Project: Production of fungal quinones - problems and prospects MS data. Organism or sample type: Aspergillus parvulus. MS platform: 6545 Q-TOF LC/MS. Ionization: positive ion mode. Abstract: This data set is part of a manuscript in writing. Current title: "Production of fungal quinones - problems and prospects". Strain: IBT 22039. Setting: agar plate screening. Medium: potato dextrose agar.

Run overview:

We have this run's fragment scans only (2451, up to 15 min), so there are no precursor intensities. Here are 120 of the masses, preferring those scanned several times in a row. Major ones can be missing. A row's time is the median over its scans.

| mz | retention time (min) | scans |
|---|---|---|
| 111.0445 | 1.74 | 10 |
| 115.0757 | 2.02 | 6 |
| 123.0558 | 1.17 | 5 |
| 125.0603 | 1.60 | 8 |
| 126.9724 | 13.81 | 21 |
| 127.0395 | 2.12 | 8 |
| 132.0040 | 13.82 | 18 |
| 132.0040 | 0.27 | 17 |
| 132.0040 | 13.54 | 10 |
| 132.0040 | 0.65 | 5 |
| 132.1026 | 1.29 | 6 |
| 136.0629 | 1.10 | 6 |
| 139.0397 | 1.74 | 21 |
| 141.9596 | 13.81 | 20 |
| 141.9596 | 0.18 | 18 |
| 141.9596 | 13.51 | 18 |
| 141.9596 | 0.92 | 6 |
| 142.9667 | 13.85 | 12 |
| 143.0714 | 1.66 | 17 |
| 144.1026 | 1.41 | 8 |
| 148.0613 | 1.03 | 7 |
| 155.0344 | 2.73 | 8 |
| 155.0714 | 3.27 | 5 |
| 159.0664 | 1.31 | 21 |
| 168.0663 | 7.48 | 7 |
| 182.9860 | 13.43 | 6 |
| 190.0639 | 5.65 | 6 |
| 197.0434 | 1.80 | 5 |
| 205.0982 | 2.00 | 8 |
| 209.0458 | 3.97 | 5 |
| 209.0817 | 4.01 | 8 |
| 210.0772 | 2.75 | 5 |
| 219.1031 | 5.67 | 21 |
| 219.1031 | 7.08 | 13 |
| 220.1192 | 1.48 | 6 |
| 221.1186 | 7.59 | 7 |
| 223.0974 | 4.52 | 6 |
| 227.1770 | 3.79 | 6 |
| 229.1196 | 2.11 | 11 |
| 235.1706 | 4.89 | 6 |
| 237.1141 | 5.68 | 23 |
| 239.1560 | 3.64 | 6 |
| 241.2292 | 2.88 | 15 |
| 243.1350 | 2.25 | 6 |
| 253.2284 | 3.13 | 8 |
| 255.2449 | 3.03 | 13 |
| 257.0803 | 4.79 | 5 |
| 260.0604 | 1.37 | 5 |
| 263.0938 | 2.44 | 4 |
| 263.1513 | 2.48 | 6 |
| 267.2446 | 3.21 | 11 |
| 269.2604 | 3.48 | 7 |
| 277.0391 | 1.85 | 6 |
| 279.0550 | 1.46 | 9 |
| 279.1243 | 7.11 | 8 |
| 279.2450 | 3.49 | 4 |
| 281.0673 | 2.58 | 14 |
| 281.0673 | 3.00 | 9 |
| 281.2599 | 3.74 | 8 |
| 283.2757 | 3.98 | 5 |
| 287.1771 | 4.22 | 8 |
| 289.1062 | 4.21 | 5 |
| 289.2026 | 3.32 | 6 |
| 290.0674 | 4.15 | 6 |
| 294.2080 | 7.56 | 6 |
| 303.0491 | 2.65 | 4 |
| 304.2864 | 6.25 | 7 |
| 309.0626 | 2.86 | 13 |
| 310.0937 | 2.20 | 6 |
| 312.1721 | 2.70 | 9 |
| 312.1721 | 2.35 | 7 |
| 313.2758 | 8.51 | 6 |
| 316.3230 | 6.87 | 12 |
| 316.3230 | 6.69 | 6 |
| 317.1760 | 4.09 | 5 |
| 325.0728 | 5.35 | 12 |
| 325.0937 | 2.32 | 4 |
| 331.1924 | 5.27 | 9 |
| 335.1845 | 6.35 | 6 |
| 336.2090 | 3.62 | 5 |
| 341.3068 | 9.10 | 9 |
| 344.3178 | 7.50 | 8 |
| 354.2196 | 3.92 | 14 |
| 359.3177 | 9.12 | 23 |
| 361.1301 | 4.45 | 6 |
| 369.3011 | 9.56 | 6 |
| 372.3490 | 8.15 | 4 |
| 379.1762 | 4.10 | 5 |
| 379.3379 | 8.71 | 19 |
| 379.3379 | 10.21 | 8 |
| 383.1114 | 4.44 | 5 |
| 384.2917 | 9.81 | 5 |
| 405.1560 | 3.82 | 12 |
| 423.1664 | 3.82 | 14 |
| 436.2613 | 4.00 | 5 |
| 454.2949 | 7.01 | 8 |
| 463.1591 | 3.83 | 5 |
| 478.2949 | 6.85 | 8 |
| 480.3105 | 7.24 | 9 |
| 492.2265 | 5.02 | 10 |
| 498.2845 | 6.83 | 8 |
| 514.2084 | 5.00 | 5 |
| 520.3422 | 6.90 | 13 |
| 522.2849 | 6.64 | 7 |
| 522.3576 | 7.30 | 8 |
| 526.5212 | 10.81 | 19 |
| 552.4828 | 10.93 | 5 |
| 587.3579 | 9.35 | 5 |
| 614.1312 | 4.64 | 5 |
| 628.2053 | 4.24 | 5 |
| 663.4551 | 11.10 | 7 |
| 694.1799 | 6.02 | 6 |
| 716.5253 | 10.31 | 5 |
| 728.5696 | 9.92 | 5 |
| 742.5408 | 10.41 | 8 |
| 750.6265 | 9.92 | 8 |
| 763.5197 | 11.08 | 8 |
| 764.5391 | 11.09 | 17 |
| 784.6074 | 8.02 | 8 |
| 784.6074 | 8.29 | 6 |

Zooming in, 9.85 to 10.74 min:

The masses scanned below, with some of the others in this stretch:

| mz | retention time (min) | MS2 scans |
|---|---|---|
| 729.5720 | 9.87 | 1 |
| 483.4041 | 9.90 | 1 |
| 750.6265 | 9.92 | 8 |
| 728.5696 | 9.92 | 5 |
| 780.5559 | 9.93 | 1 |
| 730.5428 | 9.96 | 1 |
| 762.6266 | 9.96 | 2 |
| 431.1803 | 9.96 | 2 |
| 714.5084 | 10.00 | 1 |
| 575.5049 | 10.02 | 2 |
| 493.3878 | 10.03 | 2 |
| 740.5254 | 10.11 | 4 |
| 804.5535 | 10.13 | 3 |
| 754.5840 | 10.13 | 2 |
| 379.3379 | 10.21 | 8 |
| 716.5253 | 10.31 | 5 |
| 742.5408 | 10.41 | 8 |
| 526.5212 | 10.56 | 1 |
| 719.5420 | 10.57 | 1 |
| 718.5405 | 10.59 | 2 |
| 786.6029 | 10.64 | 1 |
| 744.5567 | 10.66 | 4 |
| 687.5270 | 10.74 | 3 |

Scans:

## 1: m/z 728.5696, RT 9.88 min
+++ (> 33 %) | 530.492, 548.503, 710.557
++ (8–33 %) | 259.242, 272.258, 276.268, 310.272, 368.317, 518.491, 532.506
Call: Ion formula C41H78NO9+; adduct and structure open.
Peak assignments: 272.258: C16H34NO2+; 276.268: C19H34N+; 310.272: C19H36NO2+; 518.491: C34H64NO2+; 530.492: C35H64NO2+; 532.506: C35H66NO2+; 548.503: C35H66NO3+

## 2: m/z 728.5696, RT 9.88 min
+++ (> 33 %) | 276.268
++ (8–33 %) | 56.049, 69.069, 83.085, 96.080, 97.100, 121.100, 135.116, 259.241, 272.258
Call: [M+H]+ of HexCer 35:2;O3, C41H77NO9.
Peak assignments: 56.049: C3H6N+; 69.069: C5H9+; 83.085: C6H11+; 96.080: C6H10N+; 97.100: C7H13+; 121.100: C9H13+; 135.116: C10H15+; 259.241: C19H31+; 276.268: C19H34N+

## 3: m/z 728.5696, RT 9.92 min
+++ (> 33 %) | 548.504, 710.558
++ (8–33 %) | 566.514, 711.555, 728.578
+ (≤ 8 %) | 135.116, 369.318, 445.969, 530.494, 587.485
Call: Ion formula C41H78NO9+; adduct and structure open. This scan alone may not settle the call.

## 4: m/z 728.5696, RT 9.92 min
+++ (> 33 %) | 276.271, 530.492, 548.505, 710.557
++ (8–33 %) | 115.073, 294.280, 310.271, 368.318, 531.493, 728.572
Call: Ion formula C41H78NO9+; adduct and structure open. This scan alone may not settle the call.

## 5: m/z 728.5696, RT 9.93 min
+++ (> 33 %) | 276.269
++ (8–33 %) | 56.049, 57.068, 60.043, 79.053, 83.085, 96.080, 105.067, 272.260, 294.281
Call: Ion formula C41H78NO9+; adduct and structure open. This scan alone may not settle the call.

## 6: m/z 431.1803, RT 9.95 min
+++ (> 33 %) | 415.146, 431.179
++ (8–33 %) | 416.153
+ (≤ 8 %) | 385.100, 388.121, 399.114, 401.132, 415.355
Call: [M+H]+ of C26H26N2O2S; best candidate, uncertain: CC(C)(C)c1ccc2oc(-c3ccc(-c4nc5cc(C(C)(C)C)ccc5o4)s3)nc2c1. This scan alone may not settle the call.
Structure candidates for C26H26N2O2S [M+H]+, most likely first: CC(C)(C)c1ccc2oc(-c3ccc(-c4nc5cc(C(C)(C)C)ccc5o4)s3)nc2c1: 0.54; CC1(C)CCN2CCC(C)(C)c3c2c1cc1cc(-c2nc4ccccc4s2)c(=O)oc31: 0.04; none of these: 0.42
Peak assignments: 415.146: C25H23N2O2S+; 416.153: C25H24N2O2S+•; 431.179: precursor

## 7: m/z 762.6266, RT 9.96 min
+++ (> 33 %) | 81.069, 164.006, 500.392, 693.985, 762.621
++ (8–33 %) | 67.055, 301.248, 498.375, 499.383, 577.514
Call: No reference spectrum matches. No formula scored well. Small ions: 81.069 C6H9+, 67.055 C5H7+.

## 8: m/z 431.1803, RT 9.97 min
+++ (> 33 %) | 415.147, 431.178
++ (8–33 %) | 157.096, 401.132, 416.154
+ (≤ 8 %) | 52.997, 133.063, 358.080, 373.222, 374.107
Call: [M+H]+ of C26H26N2O2S; best candidate, uncertain: CC(C)(C)c1ccc2oc(-c3ccc(-c4nc5cc(C(C)(C)C)ccc5o4)s3)nc2c1. Class: Benzoxazoles.
Structure candidates for C26H26N2O2S [M+H]+, most likely first: CC(C)(C)c1ccc2oc(-c3ccc(-c4nc5cc(C(C)(C)C)ccc5o4)s3)nc2c1: 0.57; CC1(C)CCN2CCC(C)(C)c3c2c1cc1cc(-c2nc4ccccc4s2)c(=O)oc31: 0.05; none of these: 0.38
Peak assignments: 157.096: C7H13N2O2+; 415.147: C25H23N2O2S+; 416.154: C25H24N2O2S+•; 431.178: precursor

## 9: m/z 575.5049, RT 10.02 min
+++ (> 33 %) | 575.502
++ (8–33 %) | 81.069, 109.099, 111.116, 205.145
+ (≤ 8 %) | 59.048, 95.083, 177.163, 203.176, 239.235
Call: Tentative composition C37H67O4+. This scan alone may not settle the call.

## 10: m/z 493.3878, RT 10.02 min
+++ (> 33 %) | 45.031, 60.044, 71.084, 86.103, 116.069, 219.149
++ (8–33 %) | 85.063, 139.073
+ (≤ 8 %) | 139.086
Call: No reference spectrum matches. No formula scored well. Small ions: 139.086 C7H11N2O+, 116.069 C5H10NO2+, 71.084 C5H11+, 60.044 C2H6NO+.

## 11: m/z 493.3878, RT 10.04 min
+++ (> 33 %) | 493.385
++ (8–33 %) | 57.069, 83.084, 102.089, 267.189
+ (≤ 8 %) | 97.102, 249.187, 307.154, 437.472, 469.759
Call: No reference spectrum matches. No formula scored well. Small ions: 83.084 C6H11+, 57.069 C4H9+.

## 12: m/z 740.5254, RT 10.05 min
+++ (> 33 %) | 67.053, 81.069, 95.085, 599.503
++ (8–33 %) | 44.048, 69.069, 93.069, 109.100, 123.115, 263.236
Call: phosphatidylethanolamine; PE 36:4; C41H74NO8P; [M+H]+.
Peak assignments: 44.048: C2H6N+; 67.053: C5H7+; 69.069: C5H9+; 81.069: C6H9+; 93.069: C7H9+; 95.085: C7H11+; 109.100: C8H13+; 123.115: C9H15+; 263.236: C18H31O+; 599.503: C39H67O4+

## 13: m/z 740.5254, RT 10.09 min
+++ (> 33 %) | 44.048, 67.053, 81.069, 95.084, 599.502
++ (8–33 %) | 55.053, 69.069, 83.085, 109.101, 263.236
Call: Fragments are those of a phosphatidylethanolamine. Mass fits PE 36:4, C41H74NO8P, as [M+H]+. Sum composition; the individual chains are not resolved.
Peak assignments: 44.048: C2H6N+; 55.053: C4H7+; 67.053: C5H7+; 69.069: C5H9+; 81.069: C6H9+; 83.085: C6H11+; 109.101: C8H13+; 263.236: C18H31O+; 599.502: C39H67O4+

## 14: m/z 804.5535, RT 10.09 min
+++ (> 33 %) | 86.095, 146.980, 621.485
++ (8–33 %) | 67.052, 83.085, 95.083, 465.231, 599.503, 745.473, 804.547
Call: Tentatively the lipid PC 36:4 (C44H80NO8P, [M+Na]+).
Peak assignments: 83.085: C6H11+; 86.095: C5H12N+; 146.980: C2H5NaO4P+; 745.473: C41H71NaO8P+; 804.547: precursor

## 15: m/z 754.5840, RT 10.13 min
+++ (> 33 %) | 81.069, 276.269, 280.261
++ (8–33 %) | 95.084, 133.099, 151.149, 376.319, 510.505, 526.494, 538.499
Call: Ion formula C43H80NO9+; adduct and structure open. This scan alone may not settle the call.

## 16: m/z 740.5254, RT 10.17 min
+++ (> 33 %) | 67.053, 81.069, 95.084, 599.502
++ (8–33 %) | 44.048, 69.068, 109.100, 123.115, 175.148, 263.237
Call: PE 36:4, C41H74NO8P, [M+H]+; phosphatidylethanolamine by its class-specific fragments. Sum composition; the individual chains are not resolved.
Peak assignments: 44.048: C2H6N+; 81.069: C6H9+; 95.084: C7H11+; 109.100: C8H13+; 123.115: C9H15+; 175.148: C13H19+; 263.237: C18H31O+; 599.502: C39H67O4+

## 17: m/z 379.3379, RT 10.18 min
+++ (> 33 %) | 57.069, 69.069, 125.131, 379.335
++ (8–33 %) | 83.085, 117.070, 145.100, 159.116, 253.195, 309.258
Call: [M+H-H2O]+ of C28H44O; best candidate, uncertain: Ergosterol, CC(C)C(C)C=CC(C)C1CCC2C3=CC=C4CC(O)CCC4(C)C3CCC21C.
Structure candidates for C28H44O [M+H-H2O]+, most likely first: Ergosterol, CC(C)C(C)C=CC(C)C1CCC2C3=CC=C4CC(O)CCC4(C)C3CCC21C: 0.70; none of these: 0.30
Peak assignments: 57.069: C4H9+; 69.069: C5H9+; 83.085: C6H11+; 117.070: C9H9+; 125.131: C9H17+; 145.100: C11H13+; 159.116: C12H15+; 379.335: precursor

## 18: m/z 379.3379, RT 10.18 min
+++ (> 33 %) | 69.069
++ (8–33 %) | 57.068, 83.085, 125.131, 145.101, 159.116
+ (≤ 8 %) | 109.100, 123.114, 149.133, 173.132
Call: Ion formula C28H43+; adduct and structure open.
Structure candidates, most likely first: Ergosterol, CC(C)C(C)C=CC(C)C1CCC2C3=CC=C4CC(O)CCC4(C)C3CCC21C as [M+H-H2O]+: 0.26; CC(C)C(C)C=CC(C)C1CCC2C3C(O)C=C4CC(O)CCC4(C)C3CCC12C as [M+H-2H2O]+: 0.08; CC1=C(C=CC2=CCCC3(C)C2CCC3C(C)C=CC(C)C(C)C)CC(O)CC1 as [M+H-H2O]+: 0.04; ergosta-7,22-diene-3beta,6beta-diol, CC(C)C(C)C=CC(C)C1CCC2C3=CC(O)C4CC(O)CCC4(C)C3CCC21C as [M+H-2H2O]+: 0.03; none of these: 0.59
Peak assignments: 69.069: C5H9+; 83.085: C6H11+; 109.100: C8H13+; 125.131: C9H17+; 159.116: C12H15+; 173.132: C13H17+

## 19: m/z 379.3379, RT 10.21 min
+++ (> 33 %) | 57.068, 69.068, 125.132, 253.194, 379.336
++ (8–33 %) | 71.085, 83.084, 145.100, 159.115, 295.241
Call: Ion formula C28H43+; adduct and structure open. Class: Steroids and steroid derivatives.
Structure candidates, most likely first: Ergosterol, CC(C)C(C)C=CC(C)C1CCC2C3=CC=C4CC(O)CCC4(C)C3CCC21C as [M+H-H2O]+: 0.26; CC(C)C(C)C=CC(C)C1CCC2C3C(O)C=C4CC(O)CCC4(C)C3CCC12C as [M+H-2H2O]+: 0.08; CC1=C(C=CC2=CCCC3(C)C2CCC3C(C)C=CC(C)C(C)C)CC(O)CC1 as [M+H-H2O]+: 0.04; ergosta-7,22-diene-3beta,6beta-diol, CC(C)C(C)C=CC(C)C1CCC2C3=CC(O)C4CC(O)CCC4(C)C3CCC21C as [M+H-2H2O]+: 0.03; none of these: 0.59
Peak assignments: 69.068: C5H9+; 71.085: C5H11+; 83.084: C6H11+; 125.132: C9H17+; 145.100: C11H13+; 159.115: C12H15+; 253.194: C19H25+; 295.241: C22H31+; 379.336: precursor

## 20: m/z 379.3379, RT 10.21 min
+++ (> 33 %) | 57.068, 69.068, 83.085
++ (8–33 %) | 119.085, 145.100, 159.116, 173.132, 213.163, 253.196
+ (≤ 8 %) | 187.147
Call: Ion formula C28H43+; adduct and structure open.
Structure candidates, most likely first: Ergosterol, CC(C)C(C)C=CC(C)C1CCC2C3=CC=C4CC(O)CCC4(C)C3CCC21C as [M+H-H2O]+: 0.26; CC(C)C(C)C=CC(C)C1CCC2C3C(O)C=C4CC(O)CCC4(C)C3CCC12C as [M+H-2H2O]+: 0.08; CC1=C(C=CC2=CCCC3(C)C2CCC3C(C)C=CC(C)C(C)C)CC(O)CC1 as [M+H-H2O]+: 0.04; ergosta-7,22-diene-3beta,6beta-diol, CC(C)C(C)C=CC(C)C1CCC2C3=CC(O)C4CC(O)CCC4(C)C3CCC21C as [M+H-2H2O]+: 0.03; none of these: 0.59
Peak assignments: 69.068: C5H9+; 83.085: C6H11+; 119.085: C9H11+; 145.100: C11H13+; 159.116: C12H15+; 173.132: C13H17+; 187.147: C14H19+; 213.163: C16H21+

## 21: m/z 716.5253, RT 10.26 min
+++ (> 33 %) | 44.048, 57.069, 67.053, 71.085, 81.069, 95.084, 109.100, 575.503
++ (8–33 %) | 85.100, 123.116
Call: phosphatidylethanolamine; PE 34:2; C39H74NO8P; [M+H]+. Sum composition; the individual chains are not resolved.
Peak assignments: 44.048: C2H6N+; 57.069: C4H9+; 67.053: C5H7+; 71.085: C5H11+; 81.069: C6H9+; 85.100: C6H13+; 95.084: C7H11+; 109.100: C8H13+; 123.116: C9H15+

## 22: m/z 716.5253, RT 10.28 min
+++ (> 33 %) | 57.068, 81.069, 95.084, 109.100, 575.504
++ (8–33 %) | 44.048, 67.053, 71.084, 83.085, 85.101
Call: phosphatidylethanolamine; PE 34:2; C39H74NO8P; [M+H]+. Only the total of carbons and double bonds is known.
Peak assignments: 44.048: C2H6N+; 57.068: C4H9+; 67.053: C5H7+; 71.084: C5H11+; 81.069: C6H9+; 83.085: C6H11+; 85.101: C6H13+; 95.084: C7H11+; 109.100: C8H13+

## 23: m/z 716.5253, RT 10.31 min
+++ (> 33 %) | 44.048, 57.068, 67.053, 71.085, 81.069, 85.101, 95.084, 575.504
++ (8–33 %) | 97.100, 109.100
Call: Level 3: PE 34:2 | C39H74NO8P | [M+H]+.
Peak assignments: 44.048: C2H6N+; 57.068: C4H9+; 67.053: C5H7+; 71.085: C5H11+; 81.069: C6H9+; 85.101: C6H13+; 95.084: C7H11+; 97.100: C7H13+; 109.100: C8H13+

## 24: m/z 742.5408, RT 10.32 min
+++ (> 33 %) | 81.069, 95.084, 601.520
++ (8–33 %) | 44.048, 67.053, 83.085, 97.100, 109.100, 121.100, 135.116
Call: PE 36:3, C41H76NO8P, [M+H]+; phosphatidylethanolamine by its class-specific fragments.
Peak assignments: 44.048: C2H6N+; 67.053: C5H7+; 81.069: C6H9+; 83.085: C6H11+; 95.084: C7H11+; 97.100: C7H13+; 109.100: C8H13+; 121.100: C9H13+; 135.116: C10H15+

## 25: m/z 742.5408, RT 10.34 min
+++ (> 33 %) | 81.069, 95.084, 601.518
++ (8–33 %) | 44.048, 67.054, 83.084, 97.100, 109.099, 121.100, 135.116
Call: PE 36:3, C41H76NO8P, [M+H]+; phosphatidylethanolamine by its class-specific fragments.
Peak assignments: 44.048: C2H6N+; 67.054: C5H7+; 81.069: C6H9+; 83.084: C6H11+; 95.084: C7H11+; 97.100: C7H13+; 121.100: C9H13+; 135.116: C10H15+; 601.518: C39H69O4+

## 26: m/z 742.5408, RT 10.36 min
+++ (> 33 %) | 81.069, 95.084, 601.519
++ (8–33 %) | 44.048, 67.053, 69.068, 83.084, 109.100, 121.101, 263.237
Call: Lipid: PE 36:3 (C41H76NO8P, [M+H]+). Only the total of carbons and double bonds is known.
Peak assignments: 44.048: C2H6N+; 67.053: C5H7+; 81.069: C6H9+; 83.084: C6H11+; 95.084: C7H11+; 109.100: C8H13+; 121.101: C9H13+

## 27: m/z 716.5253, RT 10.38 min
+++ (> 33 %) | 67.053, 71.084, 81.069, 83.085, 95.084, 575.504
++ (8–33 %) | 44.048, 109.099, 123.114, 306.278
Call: [M+H]+ of PE 34:2, C39H74NO8P (rule-based lipid annotation).
Peak assignments: 44.048: C2H6N+; 67.053: C5H7+; 71.084: C5H11+; 81.069: C6H9+; 83.085: C6H11+; 95.084: C7H11+; 306.278: C20H36NO+

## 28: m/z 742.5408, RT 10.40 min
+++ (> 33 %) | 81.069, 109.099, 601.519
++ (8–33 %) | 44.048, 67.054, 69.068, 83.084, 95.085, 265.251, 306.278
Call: Lipid: PE 36:3 (C41H76NO8P, [M+H]+). Sum composition; the individual chains are not resolved.
Peak assignments: 44.048: C2H6N+; 67.054: C5H7+; 69.068: C5H9+; 81.069: C6H9+; 83.084: C6H11+; 95.085: C7H11+; 109.099: C8H13+; 265.251: C18H33O+; 306.278: C20H36NO+

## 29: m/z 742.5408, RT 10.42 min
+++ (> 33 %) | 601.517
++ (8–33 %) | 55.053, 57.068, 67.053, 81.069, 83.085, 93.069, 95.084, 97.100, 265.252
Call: Level 3: PE 36:3 | C41H76NO8P | [M+H]+. Sum composition; the individual chains are not resolved.
Peak assignments: 67.053: C5H7+; 81.069: C6H9+; 83.085: C6H11+; 93.069: C7H9+; 95.084: C7H11+; 97.100: C7H13+; 265.252: C18H33O+; 601.517: C39H69O4+

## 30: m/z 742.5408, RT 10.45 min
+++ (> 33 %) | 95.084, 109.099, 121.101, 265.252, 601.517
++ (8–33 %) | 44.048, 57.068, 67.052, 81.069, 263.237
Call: PE 36:3, C41H76NO8P, [M+H]+; phosphatidylethanolamine by its class-specific fragments. Sum composition; the individual chains are not resolved.
Peak assignments: 44.048: C2H6N+; 81.069: C6H9+; 121.101: C9H13+; 265.252: C18H33O+; 601.517: C39H69O4+

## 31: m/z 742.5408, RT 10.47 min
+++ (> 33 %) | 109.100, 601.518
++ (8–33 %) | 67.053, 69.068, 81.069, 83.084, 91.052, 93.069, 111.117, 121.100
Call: Level 3: PE 36:3 | C41H76NO8P | [M+H]+.
Peak assignments: 67.053: C5H7+; 81.069: C6H9+; 83.084: C6H11+; 93.069: C7H9+; 109.100: C8H13+; 111.117: C8H15+; 121.100: C9H13+; 601.518: C39H69O4+

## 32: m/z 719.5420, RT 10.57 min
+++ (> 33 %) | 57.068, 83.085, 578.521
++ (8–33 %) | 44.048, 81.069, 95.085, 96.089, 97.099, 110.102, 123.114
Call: Tentative composition C43H76O6P+.

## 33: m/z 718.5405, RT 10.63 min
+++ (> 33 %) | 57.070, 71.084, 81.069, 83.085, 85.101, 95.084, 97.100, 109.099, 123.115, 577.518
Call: phosphatidylethanolamine; PE 34:1; C39H76NO8P; [M+H]+. Sum composition; the individual chains are not resolved.
Peak assignments: 57.070: C4H9+; 71.084: C5H11+; 81.069: C6H9+; 83.085: C6H11+; 85.101: C6H13+; 95.084: C7H11+; 97.100: C7H13+; 123.115: C9H15+; 577.518: C37H69O4+

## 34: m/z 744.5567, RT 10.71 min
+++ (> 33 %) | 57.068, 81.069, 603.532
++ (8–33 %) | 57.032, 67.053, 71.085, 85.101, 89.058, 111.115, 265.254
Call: [M+H]+ of PE 36:2, C41H78NO8P (rule-based lipid annotation). Sum composition; the individual chains are not resolved.
Peak assignments: 57.032: C3H5O+; 57.068: C4H9+; 71.085: C5H11+; 81.069: C6H9+; 85.101: C6H13+; 111.115: C8H15+; 603.532: C39H71O4+

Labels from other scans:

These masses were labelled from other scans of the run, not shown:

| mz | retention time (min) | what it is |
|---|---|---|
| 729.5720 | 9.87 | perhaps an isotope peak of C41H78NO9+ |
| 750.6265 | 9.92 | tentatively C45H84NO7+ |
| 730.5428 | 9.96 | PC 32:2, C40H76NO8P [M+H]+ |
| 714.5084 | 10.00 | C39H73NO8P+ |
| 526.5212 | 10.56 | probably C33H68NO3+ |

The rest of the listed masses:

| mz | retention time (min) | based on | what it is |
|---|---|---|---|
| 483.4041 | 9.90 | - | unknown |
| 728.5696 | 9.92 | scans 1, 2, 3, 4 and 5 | HexCer 35:2;O3, C41H77NO9 [M+H]+ |
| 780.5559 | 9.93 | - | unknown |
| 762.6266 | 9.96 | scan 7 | unknown |
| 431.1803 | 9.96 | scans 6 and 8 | tentatively CC(C)(C)c1ccc2oc(-c3ccc(-c4nc5cc(C(C)(C)C)ccc5o4)s3)nc2c1, C26H26N2O2S [M+H]+, usually a lab contaminant |
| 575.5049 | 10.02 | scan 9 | tentatively C37H67O4+ |
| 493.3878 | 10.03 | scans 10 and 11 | unknown |
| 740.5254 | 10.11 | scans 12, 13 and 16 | PE 36:4, C41H74NO8P [M+H]+ |
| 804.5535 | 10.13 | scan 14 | tentatively PC 36:4, C44H80NO8P [M+Na]+ |
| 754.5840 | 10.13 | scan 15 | probably C43H80NO9+ |
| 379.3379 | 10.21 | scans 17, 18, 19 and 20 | tentatively Ergosterol, C28H44O [M+H-H2O]+ |
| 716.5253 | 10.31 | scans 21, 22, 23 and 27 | PE 34:2, C39H74NO8P [M+H]+ |
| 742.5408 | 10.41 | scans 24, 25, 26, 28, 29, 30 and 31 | PE 36:3, C41H76NO8P [M+H]+ |
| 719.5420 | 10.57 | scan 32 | tentatively C43H76O6P+ |
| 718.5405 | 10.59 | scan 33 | PE 34:1, C39H76NO8P [M+H]+ |
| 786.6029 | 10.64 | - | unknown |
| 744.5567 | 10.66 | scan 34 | PE 36:2, C41H78NO8P [M+H]+ |
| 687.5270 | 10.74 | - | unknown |